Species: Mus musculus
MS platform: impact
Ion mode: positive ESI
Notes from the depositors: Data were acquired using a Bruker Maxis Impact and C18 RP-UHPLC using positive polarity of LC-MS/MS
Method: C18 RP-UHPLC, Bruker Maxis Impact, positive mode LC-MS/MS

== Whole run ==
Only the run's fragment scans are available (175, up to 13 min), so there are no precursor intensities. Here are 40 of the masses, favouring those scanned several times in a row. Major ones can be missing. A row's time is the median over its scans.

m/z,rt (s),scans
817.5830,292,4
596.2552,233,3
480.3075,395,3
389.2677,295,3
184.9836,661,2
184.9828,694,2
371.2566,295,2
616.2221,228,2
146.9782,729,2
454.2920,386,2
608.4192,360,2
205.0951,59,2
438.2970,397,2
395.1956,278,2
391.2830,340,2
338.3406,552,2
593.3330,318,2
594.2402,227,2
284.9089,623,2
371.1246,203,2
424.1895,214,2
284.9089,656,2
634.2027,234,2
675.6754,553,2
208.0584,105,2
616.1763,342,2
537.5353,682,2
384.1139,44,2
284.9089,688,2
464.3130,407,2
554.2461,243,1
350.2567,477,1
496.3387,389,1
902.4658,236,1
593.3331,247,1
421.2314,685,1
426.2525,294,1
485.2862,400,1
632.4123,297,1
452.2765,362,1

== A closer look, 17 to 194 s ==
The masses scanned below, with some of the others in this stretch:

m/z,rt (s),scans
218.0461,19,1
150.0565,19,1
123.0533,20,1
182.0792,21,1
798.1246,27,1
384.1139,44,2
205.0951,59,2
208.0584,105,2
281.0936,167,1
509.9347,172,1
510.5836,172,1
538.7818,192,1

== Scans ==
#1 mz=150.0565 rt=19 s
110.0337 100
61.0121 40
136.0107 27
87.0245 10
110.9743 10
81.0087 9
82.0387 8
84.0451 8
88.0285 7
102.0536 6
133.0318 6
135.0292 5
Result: Best ion formula, uncertain: C5H12NO2S+. Much of the strong signal is not assigned to this ion.

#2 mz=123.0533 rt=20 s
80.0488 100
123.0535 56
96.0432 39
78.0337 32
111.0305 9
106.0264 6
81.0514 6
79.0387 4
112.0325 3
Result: Small ions: 80.0488 C5H6N+, 78.0337 C5H4N+. Formula: undetermined. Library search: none.

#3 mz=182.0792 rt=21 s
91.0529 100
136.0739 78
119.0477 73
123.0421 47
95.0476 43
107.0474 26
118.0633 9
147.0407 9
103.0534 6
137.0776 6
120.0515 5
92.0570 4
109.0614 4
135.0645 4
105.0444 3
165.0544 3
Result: Likely Tyrosine, NC(Cc1ccc(O)cc1)C(=O)O (C9H11NO3, [M+H]+). Class: Carboxylic acids and derivatives.
Peak formulas, by exact mass: 136.0739 = C8H10NO+ tyrosine immonium; 123.0421 = C7H7O2+ (loss of C2H5NO); 119.0477 = C8H7O+ (loss of CH5NO2); 118.0633 = C8H8N+ (loss of CH2O2 + H2O); 107.0474 = C7H7O+ hydroxybenzyl; 103.0534 = C8H7+ (loss of CH5NO3); 95.0476 = C6H7O+ (*c1ccc(O)cc1); 91.0529 = C7H7+ benzyl/tropylium
Possible structures for C9H11NO3 [M+H]+ (probability): 0.90 Tyrosine, NC(Cc1ccc(O)cc1)C(=O)O; 0.10 not listed

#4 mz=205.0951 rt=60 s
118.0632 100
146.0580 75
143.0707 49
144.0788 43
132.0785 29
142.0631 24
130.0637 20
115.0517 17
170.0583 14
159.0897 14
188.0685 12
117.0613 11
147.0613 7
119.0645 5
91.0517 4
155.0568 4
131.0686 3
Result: Likely Tryptophan, NC(Cc1c[nH]c2ccccc12)C(=O)O (C11H12N2O2, [M+H]+). Class: Indoles and derivatives.
Peak formulas, by exact mass: 188.0685 = C11H10NO2+ (loss of NH3); 170.0583 = C11H8NO+ (loss of H2O + NH3); 159.0897 = C10H11N2+ tryptophan immonium; 146.0580 = C9H8NO+ (loss of C2H5NO); 144.0788 = C10H10N+ (loss of CH3NO2); 143.0707 = C10H9N+•; 142.0631 = C10H8N+ (loss of CH5NO2); 132.0785 = C9H10N+ (*Cc1c[nH]c2ccccc12); 130.0637 = C9H8N+ indolylmethyl (quinolinium); 118.0632 = C8H8N+ (*c1c[nH]c2ccccc12)
Possible structures for C11H12N2O2 [M+H]+ (probability): 0.72 Tryptophan, NC(Cc1c[nH]c2ccccc12)C(=O)O; 0.28 not listed

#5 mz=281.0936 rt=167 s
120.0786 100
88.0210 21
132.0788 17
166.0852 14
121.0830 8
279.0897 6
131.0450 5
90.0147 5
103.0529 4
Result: Likely 3-phenyl-2-(1,3-thiazolidine-4-carbonylamino)propanoic acid, O=C(O)C(Cc1ccccc1)NC(=O)C1CSCN1 or a close isomer (C13H16N2O3S, [M+H]+). Class: Carboxylic acids and derivatives.
Peak formulas, by exact mass: 166.0852 = C9H12NO2+; 132.0788 = C9H10N+; 120.0786 = C8H10N+; 88.0210 = C3H6NS+

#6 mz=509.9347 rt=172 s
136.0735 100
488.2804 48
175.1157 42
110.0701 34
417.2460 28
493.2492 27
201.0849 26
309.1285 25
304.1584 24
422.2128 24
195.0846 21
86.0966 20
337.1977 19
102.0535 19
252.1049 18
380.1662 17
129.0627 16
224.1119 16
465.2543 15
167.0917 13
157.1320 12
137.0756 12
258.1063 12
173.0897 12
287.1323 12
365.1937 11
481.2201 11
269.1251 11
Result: Small ions: 173.0897 C7H13N2O3+, 102.0535 C4H8NO2+, 86.0966 C5H12N+. Possible markers: 86.0966 (leucine or isoleucine immonium). Formula: undetermined. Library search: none.

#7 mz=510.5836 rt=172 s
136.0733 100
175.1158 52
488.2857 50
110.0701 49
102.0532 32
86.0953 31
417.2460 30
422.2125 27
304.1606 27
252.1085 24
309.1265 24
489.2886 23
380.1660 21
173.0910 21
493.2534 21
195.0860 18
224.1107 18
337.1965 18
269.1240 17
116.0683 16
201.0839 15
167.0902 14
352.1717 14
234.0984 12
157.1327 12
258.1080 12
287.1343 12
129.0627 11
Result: Small ions: 157.1327 C8H17N2O+, 116.0683 C5H10NO2+, 102.0532 C4H8NO2+, 86.0953 C5H12N+. Possible markers: 86.0953 (leucine or isoleucine immonium). Formula: undetermined. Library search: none.

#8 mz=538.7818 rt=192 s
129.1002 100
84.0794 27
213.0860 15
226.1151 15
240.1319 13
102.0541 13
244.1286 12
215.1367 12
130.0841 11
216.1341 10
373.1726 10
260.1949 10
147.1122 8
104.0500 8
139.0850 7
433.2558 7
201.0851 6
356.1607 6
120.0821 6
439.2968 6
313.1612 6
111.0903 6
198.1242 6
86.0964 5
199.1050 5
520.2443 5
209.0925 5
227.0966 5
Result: Small ions: 111.0903 C6H11N2+, 102.0541 C4H8NO2+, 86.0964 C5H12N+, 84.0794 C5H10N+. Possible markers: 84.0794 (lysine or pipecolate immonium). Formula: undetermined. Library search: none.

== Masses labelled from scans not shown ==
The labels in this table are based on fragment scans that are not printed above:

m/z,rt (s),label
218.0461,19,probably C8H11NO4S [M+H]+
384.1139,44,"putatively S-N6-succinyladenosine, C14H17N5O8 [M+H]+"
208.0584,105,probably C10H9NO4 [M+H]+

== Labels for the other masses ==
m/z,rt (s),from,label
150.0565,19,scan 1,tentatively C5H12NO2S+ (the spectrum may be mixed)
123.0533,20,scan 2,unassigned
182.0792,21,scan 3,"likely Tyrosine, C9H11NO3 [M+H]+"
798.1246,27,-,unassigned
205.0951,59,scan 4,"likely Tryptophan, C11H12N2O2 [M+H]+"
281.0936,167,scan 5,"likely 3-phenyl-2-(1,3-thiazolidine-4-carbonylamino)propanoic acid or an isomer, C13H16N2O3S [M+H]+"
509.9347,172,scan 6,unassigned
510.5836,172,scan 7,unassigned
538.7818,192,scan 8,unassigned